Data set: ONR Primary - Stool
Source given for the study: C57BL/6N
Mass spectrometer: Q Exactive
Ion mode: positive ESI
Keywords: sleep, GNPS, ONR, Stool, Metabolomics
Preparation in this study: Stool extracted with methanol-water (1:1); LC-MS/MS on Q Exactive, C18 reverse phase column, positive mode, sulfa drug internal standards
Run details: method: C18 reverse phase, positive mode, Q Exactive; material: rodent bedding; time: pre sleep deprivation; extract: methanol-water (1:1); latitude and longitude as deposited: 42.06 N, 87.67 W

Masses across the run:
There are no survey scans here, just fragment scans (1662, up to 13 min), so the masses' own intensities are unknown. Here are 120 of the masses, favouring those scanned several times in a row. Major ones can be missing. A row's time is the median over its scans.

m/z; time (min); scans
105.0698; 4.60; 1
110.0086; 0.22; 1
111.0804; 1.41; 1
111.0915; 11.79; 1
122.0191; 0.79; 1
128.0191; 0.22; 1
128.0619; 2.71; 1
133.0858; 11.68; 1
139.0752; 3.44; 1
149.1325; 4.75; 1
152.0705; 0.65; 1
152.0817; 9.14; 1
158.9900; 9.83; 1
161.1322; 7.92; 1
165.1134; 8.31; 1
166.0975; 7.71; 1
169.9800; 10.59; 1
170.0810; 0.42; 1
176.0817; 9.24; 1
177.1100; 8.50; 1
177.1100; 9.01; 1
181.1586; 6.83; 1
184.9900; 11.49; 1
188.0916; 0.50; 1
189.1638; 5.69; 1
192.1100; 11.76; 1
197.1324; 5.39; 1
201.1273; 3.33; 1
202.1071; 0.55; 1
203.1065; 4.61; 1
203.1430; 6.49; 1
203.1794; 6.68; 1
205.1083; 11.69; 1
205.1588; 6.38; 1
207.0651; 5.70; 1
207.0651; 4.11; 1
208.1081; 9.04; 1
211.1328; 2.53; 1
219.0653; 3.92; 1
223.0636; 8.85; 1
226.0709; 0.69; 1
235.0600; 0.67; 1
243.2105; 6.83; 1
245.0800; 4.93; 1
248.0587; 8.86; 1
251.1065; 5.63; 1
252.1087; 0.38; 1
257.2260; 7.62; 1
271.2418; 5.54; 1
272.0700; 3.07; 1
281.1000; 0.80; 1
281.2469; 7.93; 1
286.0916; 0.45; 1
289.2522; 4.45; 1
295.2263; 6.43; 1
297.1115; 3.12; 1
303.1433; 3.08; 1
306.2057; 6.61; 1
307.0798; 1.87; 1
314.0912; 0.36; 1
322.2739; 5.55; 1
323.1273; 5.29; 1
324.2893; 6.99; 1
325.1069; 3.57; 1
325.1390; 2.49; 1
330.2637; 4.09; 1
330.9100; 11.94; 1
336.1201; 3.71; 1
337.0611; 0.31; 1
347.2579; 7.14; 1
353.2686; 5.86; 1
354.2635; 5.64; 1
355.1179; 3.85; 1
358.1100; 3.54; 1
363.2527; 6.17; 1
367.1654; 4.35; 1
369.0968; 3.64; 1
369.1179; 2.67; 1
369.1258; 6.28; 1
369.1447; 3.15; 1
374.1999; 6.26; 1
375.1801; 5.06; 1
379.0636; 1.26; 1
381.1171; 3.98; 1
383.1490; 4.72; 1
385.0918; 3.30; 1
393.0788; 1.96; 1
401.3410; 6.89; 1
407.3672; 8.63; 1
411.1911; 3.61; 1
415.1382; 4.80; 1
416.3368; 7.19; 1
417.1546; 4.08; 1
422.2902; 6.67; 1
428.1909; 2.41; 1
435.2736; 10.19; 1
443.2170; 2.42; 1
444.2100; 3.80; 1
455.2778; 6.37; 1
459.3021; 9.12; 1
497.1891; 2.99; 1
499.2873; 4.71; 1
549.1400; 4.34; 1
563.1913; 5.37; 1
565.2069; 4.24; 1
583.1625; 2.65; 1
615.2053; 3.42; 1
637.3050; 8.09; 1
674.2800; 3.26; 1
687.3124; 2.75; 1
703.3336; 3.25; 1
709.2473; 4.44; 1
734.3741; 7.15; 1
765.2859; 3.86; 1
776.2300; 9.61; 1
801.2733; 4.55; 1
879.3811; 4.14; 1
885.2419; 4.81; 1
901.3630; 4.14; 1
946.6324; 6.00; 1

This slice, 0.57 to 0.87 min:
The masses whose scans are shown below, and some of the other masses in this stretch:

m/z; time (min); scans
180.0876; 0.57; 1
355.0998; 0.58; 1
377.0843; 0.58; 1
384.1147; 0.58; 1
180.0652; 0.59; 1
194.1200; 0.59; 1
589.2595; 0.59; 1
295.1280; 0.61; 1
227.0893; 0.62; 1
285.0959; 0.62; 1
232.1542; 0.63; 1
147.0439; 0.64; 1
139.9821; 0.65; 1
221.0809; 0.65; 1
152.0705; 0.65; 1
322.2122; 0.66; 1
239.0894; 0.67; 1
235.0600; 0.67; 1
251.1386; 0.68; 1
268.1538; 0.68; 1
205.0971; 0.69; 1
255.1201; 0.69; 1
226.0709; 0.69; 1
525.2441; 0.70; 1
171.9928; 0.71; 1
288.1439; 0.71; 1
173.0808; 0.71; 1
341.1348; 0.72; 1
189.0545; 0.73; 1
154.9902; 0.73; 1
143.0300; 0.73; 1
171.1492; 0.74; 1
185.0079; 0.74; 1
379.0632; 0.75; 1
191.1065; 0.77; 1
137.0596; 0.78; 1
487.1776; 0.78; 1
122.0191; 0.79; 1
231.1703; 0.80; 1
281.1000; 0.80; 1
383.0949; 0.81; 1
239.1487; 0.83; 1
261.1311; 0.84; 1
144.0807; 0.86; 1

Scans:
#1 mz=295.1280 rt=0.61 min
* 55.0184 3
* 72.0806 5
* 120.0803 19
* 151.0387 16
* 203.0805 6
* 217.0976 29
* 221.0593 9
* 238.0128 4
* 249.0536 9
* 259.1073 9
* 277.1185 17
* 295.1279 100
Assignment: Best ion formula, uncertain: C14H19N2O5+. Estimated probability 0.68.
Fragment ions: m/z 55.0184 C3H3O+; m/z 72.0806 C4H10N+; m/z 120.0803 C8H10N+; m/z 151.0387 C8H7O3+; m/z 203.0805 C11H11N2O2+ (loss of C3H8O3); m/z 217.0976 C12H13N2O2+ (loss of C2H6O3); m/z 259.1073 C14H15N2O3+ (loss of 2 H2O); m/z 277.1185 C14H17N2O4+ (loss of H2O); m/z 295.1279 precursor
Ranked candidates for C14H18N2O5 [M+H]+: 0.15 Aspartame, COC(=O)C(Cc1ccccc1)NC(=O)C(N)CC(=O)O; 0.85 something else

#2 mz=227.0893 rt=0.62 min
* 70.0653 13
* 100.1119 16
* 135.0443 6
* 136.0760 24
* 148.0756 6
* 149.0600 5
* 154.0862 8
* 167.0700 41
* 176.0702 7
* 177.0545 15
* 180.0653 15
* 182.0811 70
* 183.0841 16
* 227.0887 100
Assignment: By mass alone: 154.0862 C8H12NO2+, 136.0760 C8H10NO+, 70.0653 C4H8N+. No formula scored well. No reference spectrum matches.

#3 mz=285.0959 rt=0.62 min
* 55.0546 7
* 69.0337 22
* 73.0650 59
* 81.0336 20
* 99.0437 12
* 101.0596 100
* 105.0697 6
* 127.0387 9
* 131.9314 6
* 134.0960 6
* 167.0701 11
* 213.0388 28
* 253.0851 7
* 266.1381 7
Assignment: By mass alone: 134.0960 C9H12N+, 127.0387 C6H7O3+, 105.0697 C8H9+, 101.0596 C5H9O2+, 99.0437 C5H7O2+, 81.0336 C5H5O+, 73.0650 C4H9O+, 69.0337 C4H5O+, 55.0546 C4H7+. Ranked ion formulas (unconfirmed): C13H17O7+ 0.50. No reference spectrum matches.

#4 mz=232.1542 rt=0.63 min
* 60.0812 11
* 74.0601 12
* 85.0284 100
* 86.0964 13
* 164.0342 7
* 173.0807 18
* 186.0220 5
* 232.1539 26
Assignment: Fragments are those of a acylcarnitine. Mass fits CAR 4:0, C11H21NO4, as [M+H]+.
Fragment ions: m/z 60.0812 C3H10N+; m/z 74.0601 C3H8NO+; m/z 85.0284 C4H5O2+; m/z 86.0964 C5H12N+; m/z 173.0807 C8H13O4+ (loss of C3H9N); m/z 232.1539 precursor

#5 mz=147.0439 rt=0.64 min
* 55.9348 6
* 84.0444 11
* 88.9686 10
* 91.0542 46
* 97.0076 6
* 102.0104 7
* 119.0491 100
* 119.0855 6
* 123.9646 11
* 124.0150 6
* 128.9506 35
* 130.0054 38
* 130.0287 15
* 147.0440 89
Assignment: The ion is C9H7O2+. Estimated probability 1.00.
Fragment ions: m/z 91.0542 C7H7+ (loss of C2O2); m/z 119.0491 C8H7O+ (loss of CO); m/z 147.0440 precursor

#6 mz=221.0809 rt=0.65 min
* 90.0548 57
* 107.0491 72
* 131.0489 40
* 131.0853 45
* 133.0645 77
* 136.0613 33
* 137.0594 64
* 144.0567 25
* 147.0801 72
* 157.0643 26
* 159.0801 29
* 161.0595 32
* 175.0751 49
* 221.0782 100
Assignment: Mass differences fit CH2O2 to 175.0751, C2H4O2 to 161.0595, CH2O2 + H2O to 157.0643, C2H2O3 to 147.0801. By mass alone: 131.0853 C10H11+, 107.0491 C7H7O+, 90.0548 C3H8NO2+. No formula scored well. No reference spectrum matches.

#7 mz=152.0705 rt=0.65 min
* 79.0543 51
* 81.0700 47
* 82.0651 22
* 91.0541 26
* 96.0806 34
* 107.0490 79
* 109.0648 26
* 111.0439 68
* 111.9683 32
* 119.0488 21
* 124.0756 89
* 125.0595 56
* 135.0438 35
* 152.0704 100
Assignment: The ion is C8H10NO2+. Estimated probability 0.99.
Fragment ions: m/z 79.0543 C6H7+ (loss of C2H3NO2); m/z 81.0700 C6H9+ (loss of C2HNO2); m/z 82.0651 C5H8N+ (loss of C3H2O2); m/z 91.0541 C7H7+ (loss of CH3NO2); m/z 96.0806 C6H10N+ (loss of C2O2); m/z 107.0490 C7H7O+ (loss of CH3NO); m/z 109.0648 C7H9O+ (loss of HNCO); m/z 111.0439 C6H7O2+ (loss of C2H3N); m/z 124.0756 C7H10NO+ (loss of CO); m/z 125.0595 C7H9O2+ (loss of HCN); m/z 135.0438 C8H7O2+ (loss of NH3); m/z 152.0704 precursor

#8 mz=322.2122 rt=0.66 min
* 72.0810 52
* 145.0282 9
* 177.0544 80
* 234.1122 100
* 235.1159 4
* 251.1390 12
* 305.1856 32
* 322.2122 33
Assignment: C17H28N3O3+; most likely C17H27N3O3 as [M+H]+. No structure assigned. Estimated probability 1.00. Likely class: Phenols.
Fragment ions: m/z 72.0810 C4H10N+; m/z 145.0282 C9H5O2+; m/z 177.0544 C10H9O3+; m/z 234.1122 C13H16NO3+ (loss of C4H12N2); m/z 251.1390 C13H19N2O3+ (loss of C4H9N); m/z 305.1856 C17H25N2O3+ (loss of NH3); m/z 322.2122 precursor
Ranked candidates for C17H27N3O3 [M+H]+: 0.18 COc1cc(C=CC(=O)NCCCNCCCCN)ccc1O (in silico); 0.16 COc1cc(C=CC(=O)NCCCCNCCCN)ccc1O; 0.66 something else

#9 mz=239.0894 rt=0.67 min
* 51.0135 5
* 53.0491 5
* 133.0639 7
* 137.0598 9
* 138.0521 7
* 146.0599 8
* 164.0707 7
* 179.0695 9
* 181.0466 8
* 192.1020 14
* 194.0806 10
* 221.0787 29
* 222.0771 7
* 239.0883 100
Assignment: Mass differences fit H2O to 221.0787, C2H4O2 to 179.0695. No formula scored well. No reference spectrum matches.

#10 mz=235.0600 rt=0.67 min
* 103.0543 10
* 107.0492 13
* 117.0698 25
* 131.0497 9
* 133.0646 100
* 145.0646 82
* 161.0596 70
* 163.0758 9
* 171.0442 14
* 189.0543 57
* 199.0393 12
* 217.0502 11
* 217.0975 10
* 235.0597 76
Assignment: C12H11O5+; most likely C12H10O5 as [M+H]+. No structure assigned. Estimated probability 0.86.
Fragment ions: m/z 103.0543 C8H7+; m/z 107.0492 C7H7O+; m/z 117.0698 C9H9+; m/z 131.0497 C9H7O+; m/z 133.0646 C9H9O+; m/z 145.0646 C10H9O+ (loss of C2H2O4); m/z 161.0596 C10H9O2+ (loss of C2H2O3); m/z 163.0758 C10H11O2+ (loss of C2O3); m/z 171.0442 C11H7O2+ (loss of CH2O2 + H2O); m/z 189.0543 C11H9O3+ (loss of CH2O2); m/z 199.0393 C12H7O3+ (loss of 2 H2O); m/z 217.0502 C12H9O4+ (loss of H2O); m/z 235.0597 precursor

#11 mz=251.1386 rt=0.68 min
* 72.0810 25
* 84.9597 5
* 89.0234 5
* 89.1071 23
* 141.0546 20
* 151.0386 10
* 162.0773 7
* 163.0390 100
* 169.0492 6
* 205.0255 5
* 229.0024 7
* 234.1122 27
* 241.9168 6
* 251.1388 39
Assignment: C13H18N2O3, seen as [M+H]+; assigned to Caffeoyl putrescin, NCCCCNC(=O)C=Cc1ccc(O)c(O)c1. Estimated probability 0.95. Likely class: Cinnamic acids and derivatives.
Fragment ions: m/z 72.0810 C4H10N+; m/z 89.0234 C3H5O3+; m/z 89.1071 C4H13N2+; m/z 141.0546 C7H9O3+; m/z 151.0386 C8H7O3+; m/z 163.0390 C9H7O3+ caffeoyl acylium; m/z 234.1122 C13H16NO3+ (loss of NH3); m/z 251.1388 precursor
Ranked candidates for C13H18N2O3 [M+H]+: 0.95 Caffeoyl putrescin, NCCCCNC(=O)C=Cc1ccc(O)c(O)c1; 0.05 something else

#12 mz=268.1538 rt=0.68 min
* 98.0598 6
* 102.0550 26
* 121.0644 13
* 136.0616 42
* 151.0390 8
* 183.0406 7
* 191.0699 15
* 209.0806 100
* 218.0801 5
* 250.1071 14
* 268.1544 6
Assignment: Best ion formula, uncertain: C14H22NO4+. Estimated probability 0.68.
Fragment ions: m/z 98.0598 C5H8NO+; m/z 102.0550 C4H8NO2+; m/z 121.0644 C8H9O+; m/z 151.0390 C8H7O3+; m/z 191.0699 C11H11O3+; m/z 209.0806 C11H13O4+ (loss of C3H9N); m/z 268.1544 precursor

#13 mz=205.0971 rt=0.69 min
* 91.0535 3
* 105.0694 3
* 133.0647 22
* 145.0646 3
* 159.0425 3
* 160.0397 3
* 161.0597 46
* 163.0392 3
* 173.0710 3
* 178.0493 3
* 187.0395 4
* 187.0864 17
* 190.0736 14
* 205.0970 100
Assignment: The ion is C11H13N2O2+. Estimated probability 0.97.
Fragment ions: m/z 91.0535 C7H7+; m/z 105.0694 C8H9+; m/z 133.0647 C9H9O+ (loss of C2H4N2O); m/z 145.0646 C10H9O+ (loss of CH4N2O); m/z 160.0397 C9H6NO2+ (loss of C2H7N); m/z 161.0597 C10H9O2+ (loss of CH4N2); m/z 173.0710 C10H9N2O+ (loss of CH4O); m/z 187.0864 C11H11N2O+ (loss of H2O); m/z 190.0736 C10H10N2O2+•; m/z 205.0970 precursor

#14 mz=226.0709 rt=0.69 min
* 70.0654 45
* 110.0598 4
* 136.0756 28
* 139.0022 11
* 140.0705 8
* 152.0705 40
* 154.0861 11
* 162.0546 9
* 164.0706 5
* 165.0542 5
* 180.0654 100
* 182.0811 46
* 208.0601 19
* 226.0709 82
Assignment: C10H12NO5+; most likely C10H11NO5 as [M+H]+. No structure assigned. Estimated probability 0.79.
Fragment ions: m/z 70.0654 C4H8N+; m/z 110.0598 C6H8NO+; m/z 136.0756 C8H10NO+ (loss of C2H2O4); m/z 140.0705 C7H10NO2+ (loss of C3H2O3); m/z 152.0705 C8H10NO2+ (loss of C2H2O3); m/z 154.0861 C8H12NO2+ (loss of C2O3); m/z 162.0546 C9H8NO2+ (loss of CH2O2 + H2O); m/z 164.0706 C9H10NO2+ (loss of CH2O3); m/z 165.0542 C9H9O3+ (loss of CH3NO2); m/z 180.0654 C9H10NO3+ (loss of CH2O2); m/z 182.0811 C9H12NO3+ (loss of CO2); m/z 208.0601 C10H10NO4+ (loss of H2O); m/z 226.0709 precursor

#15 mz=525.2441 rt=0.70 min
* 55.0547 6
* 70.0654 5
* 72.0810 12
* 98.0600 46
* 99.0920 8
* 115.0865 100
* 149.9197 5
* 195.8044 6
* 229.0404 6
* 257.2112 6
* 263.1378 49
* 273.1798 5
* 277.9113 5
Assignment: By mass alone: 115.0865 C5H11N2O+, 99.0920 C5H11N2+, 98.0600 C5H8NO+, 72.0810 C4H10N+, 55.0547 C4H7+. No formula scored well. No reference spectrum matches.

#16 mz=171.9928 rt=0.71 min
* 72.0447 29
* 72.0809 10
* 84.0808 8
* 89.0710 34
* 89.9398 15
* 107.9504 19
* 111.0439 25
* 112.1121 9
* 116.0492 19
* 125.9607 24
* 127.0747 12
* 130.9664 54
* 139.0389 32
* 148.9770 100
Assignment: Probably not a sample metabolite as such: iron adduct ion, FeC4H8N2O2+. Estimated probability 0.78.

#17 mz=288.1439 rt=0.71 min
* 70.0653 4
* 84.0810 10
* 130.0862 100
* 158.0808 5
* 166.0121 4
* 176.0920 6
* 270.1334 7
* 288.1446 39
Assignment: The ion is C13H22NO6+. Estimated probability 0.98.
Fragment ions: m/z 70.0653 C4H8N+; m/z 84.0810 C5H10N+; m/z 130.0862 C6H12NO2+; m/z 158.0808 C7H12NO3+; m/z 176.0920 C7H14NO4+; m/z 270.1334 C13H20NO5+ (loss of H2O); m/z 288.1446 precursor
Ranked candidates for C13H21NO6 [M+H]+: 0.38 OCC1=CC(NC2CCC3OCC2O3)C(O)C(O)C1O; 0.62 something else

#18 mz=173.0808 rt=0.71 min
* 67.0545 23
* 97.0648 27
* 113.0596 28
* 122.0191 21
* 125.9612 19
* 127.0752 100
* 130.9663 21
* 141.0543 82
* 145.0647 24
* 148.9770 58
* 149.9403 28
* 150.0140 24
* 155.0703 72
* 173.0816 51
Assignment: C8H13O4+; most likely C8H12O4 as [M+H]+. No structure assigned. Estimated probability 0.80.
Fragment ions: m/z 67.0545 C5H7+; m/z 97.0648 C6H9O+ (loss of C2H4O3); m/z 113.0596 C6H9O2+ (loss of C2H4O2); m/z 127.0752 C7H11O2+ (loss of CH2O2); m/z 141.0543 C7H9O3+ (loss of CH4O); m/z 155.0703 C8H11O3+ (loss of H2O); m/z 173.0816 precursor

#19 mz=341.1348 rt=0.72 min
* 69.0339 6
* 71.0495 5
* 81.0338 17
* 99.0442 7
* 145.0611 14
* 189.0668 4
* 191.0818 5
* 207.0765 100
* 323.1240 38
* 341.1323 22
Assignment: C15H21N2O7+; most likely C15H20N2O7 as [M+H]+. No structure assigned. Estimated probability 0.96.
Fragment ions: m/z 69.0339 C4H5O+; m/z 71.0495 C4H7O+; m/z 81.0338 C5H5O+; m/z 99.0442 C5H7O2+; m/z 145.0611 C5H9N2O3+; m/z 189.0668 C10H9N2O2+; m/z 191.0818 C10H11N2O2+; m/z 207.0765 C10H11N2O3+; m/z 323.1240 C15H19N2O6+ (loss of H2O); m/z 341.1323 precursor

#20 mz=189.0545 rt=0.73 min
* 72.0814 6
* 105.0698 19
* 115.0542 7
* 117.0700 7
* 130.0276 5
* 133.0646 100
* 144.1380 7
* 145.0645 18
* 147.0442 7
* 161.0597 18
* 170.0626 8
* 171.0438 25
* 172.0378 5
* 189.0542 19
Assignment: The ion is C11H9O3+. Estimated probability 1.00.
Fragment ions: m/z 105.0698 C8H9+ (loss of C3O3); m/z 115.0542 C9H7+ (loss of C2H2O3); m/z 117.0700 C9H9+ (loss of C2O3); m/z 133.0646 C9H9O+ (loss of C2O2); m/z 145.0645 C10H9O+ (loss of CO2); m/z 147.0442 C9H7O2+ (loss of C2H2O); m/z 161.0597 C10H9O2+ (loss of CO); m/z 171.0438 C11H7O2+ (loss of H2O); m/z 189.0542 precursor

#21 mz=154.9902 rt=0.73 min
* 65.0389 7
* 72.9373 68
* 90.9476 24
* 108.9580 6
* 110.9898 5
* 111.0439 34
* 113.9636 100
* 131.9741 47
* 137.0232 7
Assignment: Likely inorganic or metal-containing ion. Estimated probability 0.80.

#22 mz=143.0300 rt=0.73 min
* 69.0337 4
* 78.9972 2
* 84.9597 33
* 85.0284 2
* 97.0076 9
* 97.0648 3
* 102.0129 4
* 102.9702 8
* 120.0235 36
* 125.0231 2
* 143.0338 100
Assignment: No formula scored well. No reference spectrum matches.

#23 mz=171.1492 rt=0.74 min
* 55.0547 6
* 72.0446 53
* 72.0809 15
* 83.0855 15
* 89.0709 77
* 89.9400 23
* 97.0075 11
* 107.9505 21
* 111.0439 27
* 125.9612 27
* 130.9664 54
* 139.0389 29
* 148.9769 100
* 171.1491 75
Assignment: Best ion formula, uncertain: C9H19N2O+. Some main peaks are unassigned, so the spectrum may be mixed.

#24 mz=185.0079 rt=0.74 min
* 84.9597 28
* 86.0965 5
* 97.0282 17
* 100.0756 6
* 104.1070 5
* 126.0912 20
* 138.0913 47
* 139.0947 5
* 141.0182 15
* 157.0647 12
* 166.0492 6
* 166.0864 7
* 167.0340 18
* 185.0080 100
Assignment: Mass differences fit CO2 to 141.0182. By mass alone: 141.0182 C6H5O4+, 97.0282 C5H5O2+. No formula scored well. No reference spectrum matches.

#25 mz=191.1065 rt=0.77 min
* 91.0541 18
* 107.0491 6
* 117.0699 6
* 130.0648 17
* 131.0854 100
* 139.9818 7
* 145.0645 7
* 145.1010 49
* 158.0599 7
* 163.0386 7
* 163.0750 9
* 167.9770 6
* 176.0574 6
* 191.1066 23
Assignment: The ion is C12H15O2+. Estimated probability 1.00.
Fragment ions: m/z 91.0541 C7H7+; m/z 107.0491 C7H7O+ (loss of C5H8O); m/z 117.0699 C9H9+ (loss of C3H6O2); m/z 131.0854 C10H11+ (loss of C2H4O2); m/z 145.0645 C10H9O+ (loss of C2H6O); m/z 145.1010 C11H13+ (loss of CH2O2); m/z 163.0750 C10H11O2+ (loss of C2H4); m/z 191.1066 precursor

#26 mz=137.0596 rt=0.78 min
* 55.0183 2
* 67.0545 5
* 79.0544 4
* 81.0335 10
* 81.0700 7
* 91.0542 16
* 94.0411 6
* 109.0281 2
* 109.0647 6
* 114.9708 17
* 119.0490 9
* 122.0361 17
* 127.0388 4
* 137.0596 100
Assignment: The ion is C8H9O2+. Estimated probability 1.00.
Fragment ions: m/z 55.0183 C3H3O+ (loss of C5H6O); m/z 67.0545 C5H7+ (loss of C3H2O2); m/z 79.0544 C6H7+ (loss of C2H2O2); m/z 81.0335 C5H5O+ (loss of C3H4O); m/z 81.0700 C6H9+ (loss of C2O2); m/z 91.0542 C7H7+ (loss of CH2O2); m/z 94.0411 C6H6O+•; m/z 109.0281 C6H5O2+ (loss of C2H4); m/z 109.0647 C7H9O+ (loss of CO); m/z 119.0490 C8H7O+ (loss of H2O); m/z 122.0361 C7H6O2+•; m/z 137.0596 precursor

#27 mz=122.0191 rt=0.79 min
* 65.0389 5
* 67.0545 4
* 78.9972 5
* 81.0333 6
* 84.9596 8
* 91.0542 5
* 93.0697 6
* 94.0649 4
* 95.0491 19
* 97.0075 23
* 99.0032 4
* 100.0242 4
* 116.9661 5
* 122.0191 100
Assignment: No formula scored well. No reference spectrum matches.

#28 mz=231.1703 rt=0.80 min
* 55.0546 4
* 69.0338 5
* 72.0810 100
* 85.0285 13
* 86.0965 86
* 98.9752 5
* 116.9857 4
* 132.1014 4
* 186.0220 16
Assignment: C11H22N2O3, [M+H]+: ValylIsoleucine or an isomer (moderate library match). CCC(C)C(NC(=O)C(N)C(C)C)C(=O)O.
Fragment ions: m/z 55.0546 C4H7+; m/z 72.0810 C4H10N+; m/z 86.0965 C5H12N+; m/z 132.1014 C6H14NO2+ (loss of C5H9NO)

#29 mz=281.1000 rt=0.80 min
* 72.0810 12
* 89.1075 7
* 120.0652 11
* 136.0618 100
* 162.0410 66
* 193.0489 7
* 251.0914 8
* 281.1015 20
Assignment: C10H13N6O4+; most likely C10H12N6O4 as [M+H]+. No structure assigned. Estimated probability 0.98.
Fragment ions: m/z 72.0810 C4H10N+; m/z 120.0652 C4H10NO3+; m/z 136.0618 C5H6N5+; m/z 162.0410 C6H4N5O+; m/z 281.1015 precursor
Ranked candidates for C10H12N6O4 [M+H]+: 0.38 3-hydroxy-2-(7H-purin-6-ylcarbamoylamino)butanoic acid, CC(O)C(NC(=O)Nc1ncnc2nc[nH]c12)C(=O)O; 0.62 something else

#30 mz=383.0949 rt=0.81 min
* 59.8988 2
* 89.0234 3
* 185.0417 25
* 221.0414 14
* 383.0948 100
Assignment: C15H20NaO10+; most likely C15H20O10 as [M+Na]+. No structure assigned. Estimated probability 0.73.
Fragment ions: m/z 89.0234 C3H5O3+; m/z 185.0417 C6H10NaO5+; m/z 221.0414 C9H10NaO5+; m/z 383.0948 precursor
Ranked candidates for C15H20O10 [M+Na]+: 0.10 Benzoic acid + 1O, 2MeO, O-Hex, COc1cc(C(=O)OC2OC(CO)C(O)C(O)C2O)cc(OC)c1O; 0.09 COc1cc(C(=O)OC2OC(CO)C(O)C(O)C2O)cc(O)c1OC; 0.08 Glucosyringic acid, COc1cc(C(=O)O)cc(OC)c1OC1OC(CO)C(O)C(O)C1O; 0.05 CCOC(=O)c1cc(O)c(O)c(OC2OC(CO)C(O)C(O)C2O)c1 (in silico); 0.68 something else

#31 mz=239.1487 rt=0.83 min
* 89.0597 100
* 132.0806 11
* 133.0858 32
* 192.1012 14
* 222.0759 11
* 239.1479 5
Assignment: [M+H]+ of C10H22O6; best candidate, uncertain: pentaethylene glycol, OCCOCCOCCOCCOCCO. Estimated probability 0.69.
Fragment ions: m/z 89.0597 C4H9O2+; m/z 133.0858 C6H13O3+; m/z 239.1479 precursor
Ranked candidates for C10H22O6 [M+H]+: 0.69 pentaethylene glycol, OCCOCCOCCOCCOCCO; 0.31 something else

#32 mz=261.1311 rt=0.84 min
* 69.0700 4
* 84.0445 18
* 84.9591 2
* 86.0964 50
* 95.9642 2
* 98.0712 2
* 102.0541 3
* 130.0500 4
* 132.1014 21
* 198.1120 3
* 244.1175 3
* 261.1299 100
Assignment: Comes out with scan 31, and the two masses fit one molecule, C10H22O6, as [M+H]+ there and [M+Na]+ here. Going by this scan only: By mass alone: 86.0964 C5H12N+, 84.0445 C4H6NO+, 69.0700 C5H9+. No formula scored well. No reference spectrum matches.

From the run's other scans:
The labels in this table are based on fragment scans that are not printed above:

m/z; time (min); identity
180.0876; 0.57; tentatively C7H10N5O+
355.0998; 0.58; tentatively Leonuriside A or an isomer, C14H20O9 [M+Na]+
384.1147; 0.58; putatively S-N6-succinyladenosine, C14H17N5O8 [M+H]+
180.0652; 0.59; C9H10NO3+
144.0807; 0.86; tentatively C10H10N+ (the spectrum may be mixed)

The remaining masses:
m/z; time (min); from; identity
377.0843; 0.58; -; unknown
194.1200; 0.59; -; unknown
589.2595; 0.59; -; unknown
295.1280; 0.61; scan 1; tentatively C14H19N2O5+
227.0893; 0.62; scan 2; unknown
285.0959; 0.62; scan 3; unknown
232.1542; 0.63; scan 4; CAR 4:0, C11H21NO4 [M+H]+
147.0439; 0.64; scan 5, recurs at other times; C9H7O2+ (perhaps background, or a peak's tail)
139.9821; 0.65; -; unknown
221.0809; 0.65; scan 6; unknown
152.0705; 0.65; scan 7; C8H10NO2+
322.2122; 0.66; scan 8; probably C17H27N3O3 [M+H]+
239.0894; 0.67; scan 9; unknown
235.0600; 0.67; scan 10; probably C12H10O5 [M+H]+
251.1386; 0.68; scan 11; Caffeoyl putrescin, C13H18N2O3 [M+H]+
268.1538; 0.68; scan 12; tentatively C14H22NO4+
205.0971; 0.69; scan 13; C11H13N2O2+
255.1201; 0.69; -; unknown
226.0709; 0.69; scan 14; probably C10H11NO5 [M+H]+
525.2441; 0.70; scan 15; unknown
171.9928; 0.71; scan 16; probably an iron adduct ion
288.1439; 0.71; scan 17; C13H22NO6+
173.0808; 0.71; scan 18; probably C8H12O4 [M+H]+
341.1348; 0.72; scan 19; probably C15H20N2O7 [M+H]+
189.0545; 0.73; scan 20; C11H9O3+
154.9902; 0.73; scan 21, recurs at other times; probably an inorganic or metal-containing ion (perhaps background, or a peak's tail)
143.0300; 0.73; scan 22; unknown
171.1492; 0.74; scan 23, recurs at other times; tentatively C9H19N2O+ (the spectrum may be mixed) (perhaps background, or a peak's tail)
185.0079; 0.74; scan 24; unknown
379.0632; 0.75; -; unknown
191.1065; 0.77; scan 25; C12H15O2+
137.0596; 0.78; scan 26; C8H9O2+
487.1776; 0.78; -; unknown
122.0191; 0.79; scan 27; unknown
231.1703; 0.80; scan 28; tentatively ValylIsoleucine or an isomer, C11H22N2O3 [M+H]+
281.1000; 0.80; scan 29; probably C10H12N6O4 [M+H]+
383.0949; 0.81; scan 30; probably C15H20O10 [M+Na]+
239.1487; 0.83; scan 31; tentatively pentaethylene glycol, C10H22O6 [M+H]+, usually a lab contaminant
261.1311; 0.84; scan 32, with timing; probably [M+Na]+ of the molecule that gives 239.1487 (tentatively pentaethylene glycol), usually a lab contaminant

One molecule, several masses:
- At 0.83 min, 2 masses probably come from one molecule, tentatively pentaethylene glycol (C10H22O6), usually a lab contaminant: 239.1487 [M+H]+ and 261.1311 [M+Na]+.